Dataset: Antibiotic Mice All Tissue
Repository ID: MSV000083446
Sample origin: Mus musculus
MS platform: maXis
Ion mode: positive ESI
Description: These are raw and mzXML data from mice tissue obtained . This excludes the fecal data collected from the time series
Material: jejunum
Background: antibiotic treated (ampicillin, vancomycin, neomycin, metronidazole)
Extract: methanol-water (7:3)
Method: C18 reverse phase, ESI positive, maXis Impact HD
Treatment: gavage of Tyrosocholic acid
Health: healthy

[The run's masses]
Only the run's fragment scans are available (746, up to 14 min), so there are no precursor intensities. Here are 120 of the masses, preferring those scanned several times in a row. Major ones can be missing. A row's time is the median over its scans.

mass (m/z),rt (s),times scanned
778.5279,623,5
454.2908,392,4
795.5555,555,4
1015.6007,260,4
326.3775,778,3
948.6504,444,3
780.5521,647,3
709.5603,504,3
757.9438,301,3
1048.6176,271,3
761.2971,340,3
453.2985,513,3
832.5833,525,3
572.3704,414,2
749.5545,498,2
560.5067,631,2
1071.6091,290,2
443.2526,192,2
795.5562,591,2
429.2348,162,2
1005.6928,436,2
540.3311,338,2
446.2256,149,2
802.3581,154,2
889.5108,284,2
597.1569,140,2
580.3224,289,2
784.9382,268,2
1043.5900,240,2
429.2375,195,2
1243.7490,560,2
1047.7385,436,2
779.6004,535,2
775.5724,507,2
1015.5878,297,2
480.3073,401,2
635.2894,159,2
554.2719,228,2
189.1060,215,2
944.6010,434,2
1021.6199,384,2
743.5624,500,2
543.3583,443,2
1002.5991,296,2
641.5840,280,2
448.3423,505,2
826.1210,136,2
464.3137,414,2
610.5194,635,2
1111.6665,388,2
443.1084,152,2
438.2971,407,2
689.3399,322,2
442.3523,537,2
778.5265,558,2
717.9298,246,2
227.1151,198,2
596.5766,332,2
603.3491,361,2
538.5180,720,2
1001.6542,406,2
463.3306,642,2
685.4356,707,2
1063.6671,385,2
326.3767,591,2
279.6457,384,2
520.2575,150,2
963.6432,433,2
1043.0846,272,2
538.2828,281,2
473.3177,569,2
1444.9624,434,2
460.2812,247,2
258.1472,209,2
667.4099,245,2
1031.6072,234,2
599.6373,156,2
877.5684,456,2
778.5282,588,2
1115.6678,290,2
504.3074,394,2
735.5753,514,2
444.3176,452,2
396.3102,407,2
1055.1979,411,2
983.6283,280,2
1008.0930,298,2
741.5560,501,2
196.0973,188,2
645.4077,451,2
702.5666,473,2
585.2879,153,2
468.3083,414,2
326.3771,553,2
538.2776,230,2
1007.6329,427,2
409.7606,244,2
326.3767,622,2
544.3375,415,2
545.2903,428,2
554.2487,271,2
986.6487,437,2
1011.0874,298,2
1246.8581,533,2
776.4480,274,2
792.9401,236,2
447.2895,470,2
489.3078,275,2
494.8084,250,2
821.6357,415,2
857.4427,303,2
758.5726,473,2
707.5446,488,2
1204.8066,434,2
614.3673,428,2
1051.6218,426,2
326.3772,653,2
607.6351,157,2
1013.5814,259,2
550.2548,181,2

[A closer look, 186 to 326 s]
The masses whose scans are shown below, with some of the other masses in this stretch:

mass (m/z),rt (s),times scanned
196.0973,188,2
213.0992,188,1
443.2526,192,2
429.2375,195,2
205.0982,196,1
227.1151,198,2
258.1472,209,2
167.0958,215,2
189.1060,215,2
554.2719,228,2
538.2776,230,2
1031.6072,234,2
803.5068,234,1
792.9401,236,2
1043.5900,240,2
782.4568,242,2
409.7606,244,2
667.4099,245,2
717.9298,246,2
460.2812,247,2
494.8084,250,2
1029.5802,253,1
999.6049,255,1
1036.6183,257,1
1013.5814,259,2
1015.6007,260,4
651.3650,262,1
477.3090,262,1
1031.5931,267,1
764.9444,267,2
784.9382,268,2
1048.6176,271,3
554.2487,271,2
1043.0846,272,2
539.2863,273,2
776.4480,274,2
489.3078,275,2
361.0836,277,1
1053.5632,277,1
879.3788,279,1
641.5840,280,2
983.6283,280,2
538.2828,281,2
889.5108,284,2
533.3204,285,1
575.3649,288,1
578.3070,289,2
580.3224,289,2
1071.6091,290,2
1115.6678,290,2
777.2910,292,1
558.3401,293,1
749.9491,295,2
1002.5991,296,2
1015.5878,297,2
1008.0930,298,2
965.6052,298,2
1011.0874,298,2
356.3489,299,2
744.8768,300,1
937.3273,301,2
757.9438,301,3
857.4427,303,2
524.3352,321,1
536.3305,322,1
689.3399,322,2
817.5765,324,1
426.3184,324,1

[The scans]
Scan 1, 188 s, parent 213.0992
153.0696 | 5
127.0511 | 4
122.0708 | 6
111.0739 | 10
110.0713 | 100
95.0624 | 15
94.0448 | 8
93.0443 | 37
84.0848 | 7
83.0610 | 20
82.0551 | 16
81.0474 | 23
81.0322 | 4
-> Tentatively Histidylglycine, NC(Cc1c[nH]cn1)C(=O)NCC(=O)O or a related isomer (C8H12N4O3, [M+H]+). Likely class: Carboxylic acids and derivatives.
Assigned peaks: 127.0511 C5H7N2O2+ (C3H6N2O lost); 122.0708 C6H8N3+ (C2H5NO3 lost); 110.0713 C5H8N3+; 93.0443 C5H5N2+; 83.0610 C4H7N2+

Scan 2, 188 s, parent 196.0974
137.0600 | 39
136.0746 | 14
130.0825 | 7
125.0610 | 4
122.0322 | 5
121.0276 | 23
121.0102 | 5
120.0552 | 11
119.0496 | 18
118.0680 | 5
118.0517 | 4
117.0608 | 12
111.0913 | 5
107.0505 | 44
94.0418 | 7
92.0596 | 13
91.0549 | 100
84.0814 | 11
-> [M+H]+ of C10H13NO3; probably Tyrosine methyl ester, COC(=O)C(N)Cc1ccc(O)cc1 or a near isomer. Likely class: Carboxylic acids and derivatives.
Structure candidates for C10H13NO3 [M+H]+, most likely first: 0.29 Tyrosine methyl ester, COC(=O)C(N)Cc1ccc(O)cc1; 0.71 other
Assigned peaks: 137.0600 C8H9O2+ (C2H5NO lost); 136.0746 C8H10NO+ (C2H4O2 lost); 125.0610 C7H9O2+ (C3H5NO lost); 121.0276 C7H5O2+ (C3H9NO lost); 119.0496 C8H7O+ (C2H7NO2 lost); 118.0517 C4H8NO3+ (C6H6 lost); 107.0505 C7H7O+ (C3H7NO2 lost); 91.0549 C7H7+; 84.0814 C5H10N+

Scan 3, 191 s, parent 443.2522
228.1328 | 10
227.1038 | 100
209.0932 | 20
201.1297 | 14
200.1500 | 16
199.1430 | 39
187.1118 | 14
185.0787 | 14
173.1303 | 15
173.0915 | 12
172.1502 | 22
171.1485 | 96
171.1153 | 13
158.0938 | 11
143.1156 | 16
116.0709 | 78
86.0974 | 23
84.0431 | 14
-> Ion C20H35N4O7+, likely [M+H]+ of C20H34N4O7; structure open. A better scan would help confirm this.
Structure candidates for C20H34N4O7 [M+H]+, most likely first: 0.12 CC(C)C(N)C(=O)NC(C(=O)NC(CCC(=O)O)C(=O)N1CCCC1C(=O)O)C(C)C (in silico); 0.03 CCC(C)C(NC(=O)C(C)(C)N)C(=O)NC(CCC(=O)O)C(=O)N1CCCC1C(=O)O (in silico); 0.85 other
Assigned peaks: 228.1328 C10H18N3O3+; 227.1038 C10H15N2O4+; 209.0932 C10H13N2O3+; 201.1297 C14H17O+; 199.1430 C10H19N2O2+; 187.1118 C13H15O+; 185.0787 C4H13N2O6+; 173.1303 C8H17N2O2+; 173.0915 C7H13N2O3+; 171.1485 C9H19N2O+; 171.1153 C13H15+; 116.0709 C5H10NO2+; 86.0974 C5H12N+

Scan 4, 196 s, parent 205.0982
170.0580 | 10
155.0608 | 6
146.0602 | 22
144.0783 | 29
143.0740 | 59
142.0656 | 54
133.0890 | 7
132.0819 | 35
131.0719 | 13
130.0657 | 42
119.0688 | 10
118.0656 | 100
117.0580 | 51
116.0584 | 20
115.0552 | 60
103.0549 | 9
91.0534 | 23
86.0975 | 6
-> Tentatively Tryptophan, NC(Cc1c[nH]c2ccccc12)C(=O)O (C11H12N2O2, [M+H]+).
Structure candidates for C11H12N2O2 [M+H]+, most likely first: 0.51 Tryptophan, NC(Cc1c[nH]c2ccccc12)C(=O)O; 0.49 other
Assigned peaks: 155.0608 C10H7N2+; 146.0602 C9H8NO+ (C2H5NO lost); 142.0656 C10H8N+ (CH5NO2 lost); 132.0819 C9H10N+ (C2H3NO2 lost); 130.0657 C9H8N+ (C2H5NO2 lost); 118.0656 C8H8N+ (C3H5NO2 lost); 115.0552 C9H7+ (C2H6N2O2 lost); 103.0549 C8H7+; 91.0534 C7H7+

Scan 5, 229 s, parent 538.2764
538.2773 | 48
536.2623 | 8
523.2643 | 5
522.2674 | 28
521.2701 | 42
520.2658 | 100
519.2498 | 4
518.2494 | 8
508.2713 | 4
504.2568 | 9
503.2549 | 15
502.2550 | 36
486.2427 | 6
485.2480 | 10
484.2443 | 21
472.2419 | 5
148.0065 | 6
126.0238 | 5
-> Tentative composition C26H45NNaO7S+. A better scan would help confirm this.
Assigned peaks: 538.2773 C26H45NNaO7S+ (precursor); 520.2658 C26H43NNaO6S+ (H2O lost); 508.2713 C25H43NNaO6S+ (CH2O lost); 472.2419 C23H38NO7S+ (C3H7Na lost); 148.0065 C4H6NO3S+; 126.0238 C2H8NO3S+

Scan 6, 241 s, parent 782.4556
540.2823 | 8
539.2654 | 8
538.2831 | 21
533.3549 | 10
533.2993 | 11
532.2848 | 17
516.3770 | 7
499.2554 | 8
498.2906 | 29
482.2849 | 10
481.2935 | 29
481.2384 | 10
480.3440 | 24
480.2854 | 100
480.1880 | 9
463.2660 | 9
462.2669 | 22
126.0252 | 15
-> Tentative composition C41H68NO11S+. A better scan would help confirm this.
Structure candidates for C41H67NO11S [M+H]+, most likely first: 0.07 CC(CCC(=O)NCCS(=O)(=O)O)C1CCC2C3C(OC4OC5OC6(C)CCC7C(C)CCC(C4C)C57OO6)CC4CC(O)CCC4(C)C3CC(O)C12C; 0.07 CC(CCC(=O)NCCS(=O)(=O)O)C1CCC2C3C(O)CC4CC(OC5OC6OC7(C)CCC8C(C)CCC(C5C)C68OO7)CCC4(C)C3CC(O)C12C; 0.06 CC(CCC(=O)NCCS(=O)(=O)O)C1CCC2C3C(O)C(O)C4CC(OC5OC6OC7(C)CCC8C(C)CCC(C5C)C68OO7)CCC4(C)C3CCC12C; 0.80 other
Assigned peaks: 539.2654 C28H43O8S+; 538.2831 C28H44NO7S+; 533.3549 C28H53O7S+; 516.3770 C28H54NO5S+; 481.2384 C25H37O9+; 480.3440 C31H46NO3+; 480.2854 C22H42NO10+; 463.2660 C26H39O7+

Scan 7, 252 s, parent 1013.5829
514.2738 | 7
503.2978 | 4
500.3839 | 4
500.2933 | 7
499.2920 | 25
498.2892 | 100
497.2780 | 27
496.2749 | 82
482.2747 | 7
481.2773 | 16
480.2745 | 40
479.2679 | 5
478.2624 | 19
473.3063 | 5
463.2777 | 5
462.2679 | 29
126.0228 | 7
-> Tentative composition C52H89N2O13S2+. Another ion of the same compound would help confirm this.
Assigned peaks: 126.0228 C2H8NO3S+

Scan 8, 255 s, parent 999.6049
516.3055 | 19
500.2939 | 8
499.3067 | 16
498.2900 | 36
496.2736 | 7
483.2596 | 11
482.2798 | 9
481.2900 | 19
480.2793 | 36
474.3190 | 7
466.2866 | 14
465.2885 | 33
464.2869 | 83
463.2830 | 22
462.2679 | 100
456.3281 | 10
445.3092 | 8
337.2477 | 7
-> Tentative composition C52H91N2O12S2+.
Assigned peaks: 337.2477 C19H33N2O3+

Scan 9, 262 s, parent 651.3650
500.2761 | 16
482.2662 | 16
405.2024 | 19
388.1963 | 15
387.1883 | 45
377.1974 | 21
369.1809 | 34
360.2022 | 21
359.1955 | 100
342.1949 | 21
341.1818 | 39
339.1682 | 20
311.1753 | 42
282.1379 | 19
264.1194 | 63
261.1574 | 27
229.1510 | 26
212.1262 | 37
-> Ion C32H51N4O10+, likely [M+H]+ of C32H50N4O10; structure open. Likely class: Carboxylic acids and derivatives.
Structure candidates for C32H50N4O10 [M+H]+, most likely first: 0.18 CC(C)CC(NC(=O)C(Cc1ccccc1)NCC(=O)C(O)C(O)C(O)CO)C(=O)NC(CC(C)C)C(=O)N1CCCC1C(=O)O (in silico); 0.82 other
Assigned peaks: 500.2761 C27H38N3O6+; 377.1974 C21H29O6+; 264.1194 C9H18N3O6+

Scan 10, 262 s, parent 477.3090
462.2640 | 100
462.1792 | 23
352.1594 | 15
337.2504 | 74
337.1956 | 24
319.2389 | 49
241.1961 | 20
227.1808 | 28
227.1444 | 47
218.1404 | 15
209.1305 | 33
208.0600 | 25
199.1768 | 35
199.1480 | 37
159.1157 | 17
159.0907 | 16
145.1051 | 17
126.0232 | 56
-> Tentative composition C23H42N4NaO5+. Another ion of the same compound would help confirm this.
Assigned peaks: 337.1956 C17H30NaO5+; 241.1961 C18H25+; 227.1808 C17H23+; 227.1444 C16H19O+; 218.1404 C10H20NO4+

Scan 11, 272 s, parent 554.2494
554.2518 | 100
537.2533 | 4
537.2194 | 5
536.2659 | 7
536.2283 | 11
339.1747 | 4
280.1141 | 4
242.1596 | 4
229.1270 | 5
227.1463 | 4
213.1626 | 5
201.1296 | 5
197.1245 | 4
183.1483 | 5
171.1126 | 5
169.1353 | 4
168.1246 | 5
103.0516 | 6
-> Tentative composition C29H41KNO7+. Another ion of the same compound would help confirm this.

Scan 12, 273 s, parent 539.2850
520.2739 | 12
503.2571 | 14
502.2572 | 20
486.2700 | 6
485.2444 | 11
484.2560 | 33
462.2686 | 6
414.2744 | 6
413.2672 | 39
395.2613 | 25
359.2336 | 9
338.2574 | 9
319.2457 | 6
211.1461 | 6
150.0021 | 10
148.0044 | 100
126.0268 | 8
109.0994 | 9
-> Tentatively Taurocholic acid, CC(CCC(=O)NCCS(=O)(=O)O)C1CCC2C3C(O)CC4CC(O)CCC4(C)C3CC(O)C12C or a related isomer (C26H45NO7S, [M+Na]+). What was isolated is the M+1 isotope of that ion.

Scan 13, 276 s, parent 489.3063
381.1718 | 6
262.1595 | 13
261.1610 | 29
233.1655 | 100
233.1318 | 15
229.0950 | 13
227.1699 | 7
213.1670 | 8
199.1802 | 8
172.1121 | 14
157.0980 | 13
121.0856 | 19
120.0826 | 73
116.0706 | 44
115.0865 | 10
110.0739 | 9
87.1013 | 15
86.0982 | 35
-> Ion C26H41N4O5+, likely [M+H]+ of C26H40N4O5; structure open. Likely class: Polypeptides. A better scan would help confirm this.
Assigned peaks: 262.1595 C19H20N+; 233.1655 C14H21N2O+; 233.1318 C18H17+; 199.1802 C11H23N2O+; 172.1121 C12H14N+; 157.0980 C7H13N2O2+; 120.0826 C8H10N+; 116.0706 C5H10NO2+; 115.0865 C5H11N2O+; 86.0982 C5H12N+

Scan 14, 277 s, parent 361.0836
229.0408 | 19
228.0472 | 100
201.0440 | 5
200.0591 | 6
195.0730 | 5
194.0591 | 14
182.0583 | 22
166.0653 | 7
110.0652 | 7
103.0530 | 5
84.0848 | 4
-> Ion C17H17N2O5S+, likely [M+H]+ of C17H16N2O5S; structure open. A better scan would help confirm this.
Assigned peaks: 194.0591 C13H8NO+; 166.0653 C12H8N+; 103.0530 C8H7+

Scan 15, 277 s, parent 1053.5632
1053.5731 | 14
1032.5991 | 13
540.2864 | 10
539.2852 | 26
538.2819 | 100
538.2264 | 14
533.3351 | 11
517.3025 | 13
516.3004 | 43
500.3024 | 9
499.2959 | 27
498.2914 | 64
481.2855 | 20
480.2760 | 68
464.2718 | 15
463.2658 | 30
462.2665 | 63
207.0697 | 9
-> Ion formula C52H90N2NaO14S2+; adduct and structure open. Likely class: Steroids and steroid derivatives.
Assigned peaks: 1053.5731 C52H90N2NaO14S2+ (precursor); 207.0697 C8H15O4S+

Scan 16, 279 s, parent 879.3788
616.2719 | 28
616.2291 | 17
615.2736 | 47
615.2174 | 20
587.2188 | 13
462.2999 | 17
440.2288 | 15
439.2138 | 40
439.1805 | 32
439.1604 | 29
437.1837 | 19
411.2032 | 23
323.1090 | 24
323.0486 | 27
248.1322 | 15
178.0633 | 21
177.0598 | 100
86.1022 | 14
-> Tentative composition C48H55N4O12+. A better scan would help confirm this.

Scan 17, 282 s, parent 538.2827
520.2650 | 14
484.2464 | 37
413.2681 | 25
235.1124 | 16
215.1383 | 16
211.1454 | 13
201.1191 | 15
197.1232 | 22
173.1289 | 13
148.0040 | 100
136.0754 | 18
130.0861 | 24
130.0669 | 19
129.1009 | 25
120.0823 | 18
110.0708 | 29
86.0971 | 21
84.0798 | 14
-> Ion formula C26H45NNaO7S+; adduct and structure open. Likely class: Steroids and steroid derivatives. A better scan would help confirm this.
Assigned peaks: 520.2650 C26H43NNaO6S+ (H2O lost); 136.0754 C8H10NO+; 130.0861 C6H12NO2+; 120.0823 C8H10N+; 86.0971 C5H12N+; 84.0798 C5H10N+

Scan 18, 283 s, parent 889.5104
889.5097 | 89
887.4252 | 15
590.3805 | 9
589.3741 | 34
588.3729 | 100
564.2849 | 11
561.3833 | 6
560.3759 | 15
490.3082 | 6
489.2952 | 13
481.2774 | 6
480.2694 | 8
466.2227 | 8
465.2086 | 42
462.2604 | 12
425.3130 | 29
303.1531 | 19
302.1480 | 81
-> Tentatively CC(C)CC(N)C(=O)NC(CC(C)C)C(=O)NC(C(=O)NC(C(=O)NC(Cc1ccc(O)cc1)C(=O)N1CCCC1C(=O)NC(Cc1c[nH]c2ccccc12)C(=O)O)C(C)C)C(C)C or a related isomer (C47H68N8O9, [M+H]+). Likely class: Polypeptides. A better scan would help confirm this.

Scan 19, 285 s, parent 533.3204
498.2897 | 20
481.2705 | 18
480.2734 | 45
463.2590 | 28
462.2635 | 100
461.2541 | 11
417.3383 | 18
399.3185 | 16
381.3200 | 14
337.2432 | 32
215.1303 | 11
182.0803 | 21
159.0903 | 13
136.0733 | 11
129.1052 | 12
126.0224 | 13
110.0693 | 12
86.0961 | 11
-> [M+NH4]+ of C26H45NO7S; probably Taurocholic acid, CC(CCC(=O)NCCS(=O)(=O)O)C1CCC2C3C(O)CC4CC(O)CCC4(C)C3CC(O)C12C or a near isomer. Likely class: Steroids and steroid derivatives. A better scan would help confirm this.
Structure candidates for C26H45NO7S [M+NH4]+, most likely first: 0.39 Taurocholic acid, CC(CCC(=O)NCCS(=O)(=O)O)C1CCC2C3C(O)CC4CC(O)CCC4(C)C3CC(O)C12C; 0.12 CC(CCC(=O)NCCS(=O)(=O)O)C1CCC2C3(O)CCC4CC(O)CCC4(C)C3CC(O)C12C; 0.04 CC1CC(O)CC2CC(O)C3C(CC(O)C4(C)C(C(C)CCC(=O)NCCS(=O)(=O)O)CCC34)C12; 0.03 CC(CCC(=O)NCCS(=O)(=O)O)C1CCC2C3CC(O)C4CC(O)CCC4(C)C3CC(O)C12C; 0.42 other
Assigned peaks: 498.2897 C26H44NO6S+ (H2O + NH3 lost); 481.2705 C25H41N2O5S+; 480.2734 C26H42NO5S+ (2 H2O + NH3 lost); 463.2590 C25H39N2O4S+; 462.2635 C26H40NO4S+; 461.2541 C23H41O7S+ (C3H8N2 lost); 417.3383 C24H49O3S+; 399.3185 C22H43N2O4+; 381.3200 C24H45OS+; 337.2432 C17H37O4S+; 182.0803 C9H12NO3+; 159.0903 C10H11N2+; 126.0224 C2H8NO3S+; 86.0961 C5H12N+

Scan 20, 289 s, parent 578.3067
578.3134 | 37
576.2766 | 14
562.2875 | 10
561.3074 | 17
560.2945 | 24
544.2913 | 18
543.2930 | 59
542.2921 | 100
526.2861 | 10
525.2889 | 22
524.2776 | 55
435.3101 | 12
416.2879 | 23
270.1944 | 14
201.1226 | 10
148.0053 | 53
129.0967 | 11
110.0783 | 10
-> Tentative composition C29H49NNaO7S+.
Assigned peaks: 578.3134 C29H49NNaO7S+ (precursor); 562.2875 C28H45NNaO7S+ (CH4 lost)

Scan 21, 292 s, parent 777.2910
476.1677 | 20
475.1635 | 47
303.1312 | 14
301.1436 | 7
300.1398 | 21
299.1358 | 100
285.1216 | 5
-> Ion C39H45N4O13+, likely [M+H]+ of C39H44N4O13; structure open. Likely class: Tetrapyrroles and derivatives.

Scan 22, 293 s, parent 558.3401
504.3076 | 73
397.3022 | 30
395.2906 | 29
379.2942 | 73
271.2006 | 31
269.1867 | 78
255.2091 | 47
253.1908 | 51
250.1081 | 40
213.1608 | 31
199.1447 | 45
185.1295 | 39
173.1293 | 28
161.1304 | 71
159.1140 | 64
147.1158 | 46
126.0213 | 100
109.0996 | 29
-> Ion C29H52NO7S+, likely [M+H]+ of C29H51NO7S; structure open.

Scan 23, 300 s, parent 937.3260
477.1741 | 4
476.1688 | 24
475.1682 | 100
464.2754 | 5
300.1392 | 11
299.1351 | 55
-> Tentatively Bilirubin diglucuronide, C=CC1=C(C)C(=Cc2[nH]c(Cc3[nH]c(C=C4NC(=O)C(C)=C4C=C)c(C)c3CCC(=O)OC3OC(C(=O)O)C(O)C(O)C3O)c(CCC(=O)OC3OC(C(=O)O)C(O)C(O)C3O)c2C)NC1=O or a related isomer (C45H52N4O18, [M+H]+). Likely class: Tetrapyrroles and derivatives.
Structure candidates for C45H52N4O18 [M+H]+, most likely first: 0.30 Bilirubin diglucuronide, C=CC1=C(C)C(=Cc2[nH]c(Cc3[nH]c(C=C4NC(=O)C(C)=C4C=C)c(C)c3CCC(=O)OC3OC(C(=O)O)C(O)C(O)C3O)c(CCC(=O)OC3OC(C(=O)O)C(O)C(O)C3O)c2C)NC1=O; 0.04 C=CC1=C(C)C(OC(=O)C2OC(O)C(O)C(O)C2O)=NC1=Cc1[nH]c(Cc2[nH]c(C=C3N=C(OC(=O)C4OC(O)C(O)C(O)C4O)C(C=C)=C3C)c(C)c2CCC(=O)O)c(CCC(=O)O)c1C; 0.66 other

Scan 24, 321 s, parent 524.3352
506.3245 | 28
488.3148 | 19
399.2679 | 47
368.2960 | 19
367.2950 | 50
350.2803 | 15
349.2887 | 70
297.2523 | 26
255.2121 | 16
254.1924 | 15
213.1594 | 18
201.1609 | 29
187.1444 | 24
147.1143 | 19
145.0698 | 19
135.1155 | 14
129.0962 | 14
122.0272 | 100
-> Tentative composition C29H50NO5S+.
Assigned peaks: 506.3245 C29H48NO4S+ (H2O lost); 488.3148 C29H46NO3S+ (2 H2O lost); 399.2679 C26H39OS+; 145.0698 C7H13OS+; 135.1155 C10H15+; 122.0272 C3H8NO2S+

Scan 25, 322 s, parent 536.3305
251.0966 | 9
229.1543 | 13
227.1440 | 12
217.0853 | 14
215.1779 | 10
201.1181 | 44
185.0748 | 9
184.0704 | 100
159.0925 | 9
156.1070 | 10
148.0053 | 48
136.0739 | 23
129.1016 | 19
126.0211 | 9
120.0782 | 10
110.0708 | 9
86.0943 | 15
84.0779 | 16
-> Tentative composition C26H51NO8P+. A better scan would help confirm this.

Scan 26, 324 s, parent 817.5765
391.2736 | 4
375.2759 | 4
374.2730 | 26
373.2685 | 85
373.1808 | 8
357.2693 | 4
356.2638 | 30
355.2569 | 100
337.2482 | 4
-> Tentative composition C48H81O10+. A better scan would help confirm this. Much of the strong signal is not assigned to this ion.

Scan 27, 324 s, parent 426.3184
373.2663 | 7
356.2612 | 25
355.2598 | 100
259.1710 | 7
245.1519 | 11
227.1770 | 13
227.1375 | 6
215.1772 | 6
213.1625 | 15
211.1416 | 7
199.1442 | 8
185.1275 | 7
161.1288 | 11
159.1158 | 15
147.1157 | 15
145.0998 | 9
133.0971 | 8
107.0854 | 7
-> [M+NH4]+ of C24H40O5: cholic acid, CC(CCC(=O)O)C1CCC2C3C(O)CC4CC(O)CCC4(C)C3CC(O)C12C, or an isomer much like it. Likely class: Steroids and steroid derivatives.
Structure candidates for C24H40O5 [M+NH4]+, most likely first: 0.43 cholic acid, CC(CCC(=O)O)C1CCC2C3C(O)CC4CC(O)CCC4(C)C3CC(O)C12C; 0.10 Muricholic acid, CC(CCC(=O)O)C1CCC2C3C(O)C(O)C4CC(O)CCC4(C)C3CCC12C; 0.07 CC(CCC(=O)O)C1C(O)CC2C3C(O)CC4CCCCC4(C)C3CC(O)C21C; 0.05 CC(CCC(=O)O)C1CC(O)C2C3CCC4CC(O)CCC4(C)C3C(O)CC12C; 0.04 1,3,12-Trihydroxycholan-24-oic acid, CC(CCC(=O)O)C1CCC2C3CCC4CC(O)CC(O)C4(C)C3CC(O)C12C; 0.31 other
Assigned peaks: 355.2598 C24H35O2+; 227.1770 C17H23+; 215.1772 C16H23+; 213.1625 C16H21+; 159.1158 C12H15+; 147.1157 C11H15+; 145.0998 C11H13+; 107.0854 C8H11+

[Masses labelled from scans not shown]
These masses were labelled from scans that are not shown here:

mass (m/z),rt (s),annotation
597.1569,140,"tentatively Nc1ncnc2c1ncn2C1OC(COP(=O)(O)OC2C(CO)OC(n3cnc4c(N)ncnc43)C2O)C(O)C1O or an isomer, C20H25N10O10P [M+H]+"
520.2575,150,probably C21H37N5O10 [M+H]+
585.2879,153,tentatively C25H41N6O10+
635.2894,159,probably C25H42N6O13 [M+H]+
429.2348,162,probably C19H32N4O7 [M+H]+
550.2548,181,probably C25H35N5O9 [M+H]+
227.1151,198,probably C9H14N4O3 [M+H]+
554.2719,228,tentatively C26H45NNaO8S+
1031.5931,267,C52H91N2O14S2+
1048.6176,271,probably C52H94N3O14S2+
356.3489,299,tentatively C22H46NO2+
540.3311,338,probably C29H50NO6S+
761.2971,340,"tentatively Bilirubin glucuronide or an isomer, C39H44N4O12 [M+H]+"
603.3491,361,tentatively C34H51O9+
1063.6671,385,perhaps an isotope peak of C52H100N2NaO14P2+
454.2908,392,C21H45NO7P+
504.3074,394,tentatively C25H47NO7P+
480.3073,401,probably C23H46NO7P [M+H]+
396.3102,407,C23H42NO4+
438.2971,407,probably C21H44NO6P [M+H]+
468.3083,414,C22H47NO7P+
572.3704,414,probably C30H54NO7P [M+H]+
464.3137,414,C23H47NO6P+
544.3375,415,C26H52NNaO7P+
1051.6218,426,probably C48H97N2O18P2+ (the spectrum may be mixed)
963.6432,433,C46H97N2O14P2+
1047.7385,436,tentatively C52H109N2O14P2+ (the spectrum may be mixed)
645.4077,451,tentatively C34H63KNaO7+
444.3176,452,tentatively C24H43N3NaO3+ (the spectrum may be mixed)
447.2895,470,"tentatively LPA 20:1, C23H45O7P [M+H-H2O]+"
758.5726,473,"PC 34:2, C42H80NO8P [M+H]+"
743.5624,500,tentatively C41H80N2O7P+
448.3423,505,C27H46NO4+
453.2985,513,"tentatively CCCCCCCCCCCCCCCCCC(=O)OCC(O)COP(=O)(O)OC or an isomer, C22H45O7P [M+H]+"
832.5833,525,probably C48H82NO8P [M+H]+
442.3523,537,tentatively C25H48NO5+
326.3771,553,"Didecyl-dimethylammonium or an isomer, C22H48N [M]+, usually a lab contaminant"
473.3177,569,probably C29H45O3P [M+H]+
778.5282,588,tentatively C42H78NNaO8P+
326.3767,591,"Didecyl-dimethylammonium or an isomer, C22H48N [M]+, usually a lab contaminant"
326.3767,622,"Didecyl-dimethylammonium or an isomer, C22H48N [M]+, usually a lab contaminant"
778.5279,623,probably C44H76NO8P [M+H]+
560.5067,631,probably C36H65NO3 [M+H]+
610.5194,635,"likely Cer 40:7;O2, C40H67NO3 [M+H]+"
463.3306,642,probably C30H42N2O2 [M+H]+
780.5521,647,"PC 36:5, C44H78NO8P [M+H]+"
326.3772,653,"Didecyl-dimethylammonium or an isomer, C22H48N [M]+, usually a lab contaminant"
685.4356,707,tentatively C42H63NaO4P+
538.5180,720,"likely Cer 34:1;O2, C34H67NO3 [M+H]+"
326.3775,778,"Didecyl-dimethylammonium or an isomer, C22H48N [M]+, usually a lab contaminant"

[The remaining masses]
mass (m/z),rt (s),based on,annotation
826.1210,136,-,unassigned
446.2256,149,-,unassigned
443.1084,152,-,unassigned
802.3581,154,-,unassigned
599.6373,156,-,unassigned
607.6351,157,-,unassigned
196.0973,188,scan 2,"likely Tyrosine methyl ester or an isomer, C10H13NO3 [M+H]+"
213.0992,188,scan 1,"tentatively Histidylglycine or an isomer, C8H12N4O3 [M+H]+"
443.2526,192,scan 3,probably C20H34N4O7 [M+H]+
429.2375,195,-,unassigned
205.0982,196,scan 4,"tentatively Tryptophan, C11H12N2O2 [M+H]+"
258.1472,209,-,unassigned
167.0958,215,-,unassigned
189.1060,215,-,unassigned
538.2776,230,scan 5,tentatively C26H45NNaO7S+
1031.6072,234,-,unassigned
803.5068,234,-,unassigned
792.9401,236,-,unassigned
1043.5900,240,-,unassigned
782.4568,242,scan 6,tentatively C41H68NO11S+
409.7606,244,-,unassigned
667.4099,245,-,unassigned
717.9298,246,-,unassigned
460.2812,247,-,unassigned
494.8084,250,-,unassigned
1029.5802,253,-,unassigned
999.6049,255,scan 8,tentatively C52H91N2O12S2+
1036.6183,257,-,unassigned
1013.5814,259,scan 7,tentatively C52H89N2O13S2+
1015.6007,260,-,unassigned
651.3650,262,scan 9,probably C32H50N4O10 [M+H]+
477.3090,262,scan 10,tentatively C23H42N4NaO5+
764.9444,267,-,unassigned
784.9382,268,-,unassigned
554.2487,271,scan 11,tentatively C29H41KNO7+
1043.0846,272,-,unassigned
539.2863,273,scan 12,perhaps an isotope peak of C26H45NNaO7S+
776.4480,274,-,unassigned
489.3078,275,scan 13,probably C26H40N4O5 [M+H]+
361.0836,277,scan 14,probably C17H16N2O5S [M+H]+
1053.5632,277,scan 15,C52H90N2NaO14S2+
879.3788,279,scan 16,tentatively C48H55N4O12+
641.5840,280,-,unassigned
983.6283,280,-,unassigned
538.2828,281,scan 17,probably C26H45NNaO7S+
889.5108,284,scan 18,"tentatively CC(C)CC(N)C(=O)NC(CC(C)C)C(=O)NC(C(=O)NC(C(=O)NC(Cc1ccc(O)cc1)C(=O)N1CCCC1C(=O)NC(Cc1c[nH]c2ccccc12)C(=O)O)C(C)C)C(C)C or an isomer, C47H68N8O9 [M+H]+"
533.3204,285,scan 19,"likely Taurocholic acid or an isomer, C26H45NO7S [M+NH4]+"
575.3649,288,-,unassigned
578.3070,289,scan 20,tentatively C29H49NNaO7S+
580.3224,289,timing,probably [M+Na]+ of the molecule that gives 558.3401 (C29H51NO7S)
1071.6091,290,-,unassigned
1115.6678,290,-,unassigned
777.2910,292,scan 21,probably C39H44N4O13 [M+H]+
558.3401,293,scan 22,probably C29H51NO7S [M+H]+
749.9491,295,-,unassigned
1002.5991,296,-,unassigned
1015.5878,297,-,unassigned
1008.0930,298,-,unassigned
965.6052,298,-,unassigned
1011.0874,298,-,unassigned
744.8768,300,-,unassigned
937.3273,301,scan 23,"tentatively Bilirubin diglucuronide or an isomer, C45H52N4O18 [M+H]+"
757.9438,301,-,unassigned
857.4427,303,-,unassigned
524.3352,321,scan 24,tentatively C29H50NO5S+
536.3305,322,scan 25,tentatively C26H51NO8P+
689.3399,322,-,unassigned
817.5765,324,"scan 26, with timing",probably [2M+H]+ of the molecule that gives 426.3184 (cholic acid or an isomer)
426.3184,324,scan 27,"cholic acid or an isomer, C24H40O5 [M+NH4]+"
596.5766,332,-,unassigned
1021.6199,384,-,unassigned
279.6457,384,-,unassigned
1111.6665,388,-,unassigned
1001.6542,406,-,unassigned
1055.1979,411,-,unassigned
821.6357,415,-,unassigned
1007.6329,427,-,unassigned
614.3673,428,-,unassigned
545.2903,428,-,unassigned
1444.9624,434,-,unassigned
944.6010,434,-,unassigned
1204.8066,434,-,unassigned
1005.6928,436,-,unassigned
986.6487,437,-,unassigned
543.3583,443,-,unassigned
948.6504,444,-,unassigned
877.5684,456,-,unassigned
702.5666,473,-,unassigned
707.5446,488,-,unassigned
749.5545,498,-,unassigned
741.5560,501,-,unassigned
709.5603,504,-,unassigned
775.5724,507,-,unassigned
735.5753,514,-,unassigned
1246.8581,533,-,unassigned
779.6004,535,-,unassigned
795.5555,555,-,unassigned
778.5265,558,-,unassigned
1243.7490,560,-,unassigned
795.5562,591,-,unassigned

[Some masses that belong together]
- At 293 s, 2 masses probably come from one molecule, C29H51NO7S: 558.3401 [M+H]+ and 580.3224 [M+Na]+.
- At 324 s, 2 masses probably come from one molecule, cholic acid or an isomer (C24H40O5): 426.3184 [M+NH4]+ and 817.5765 [2M+H]+.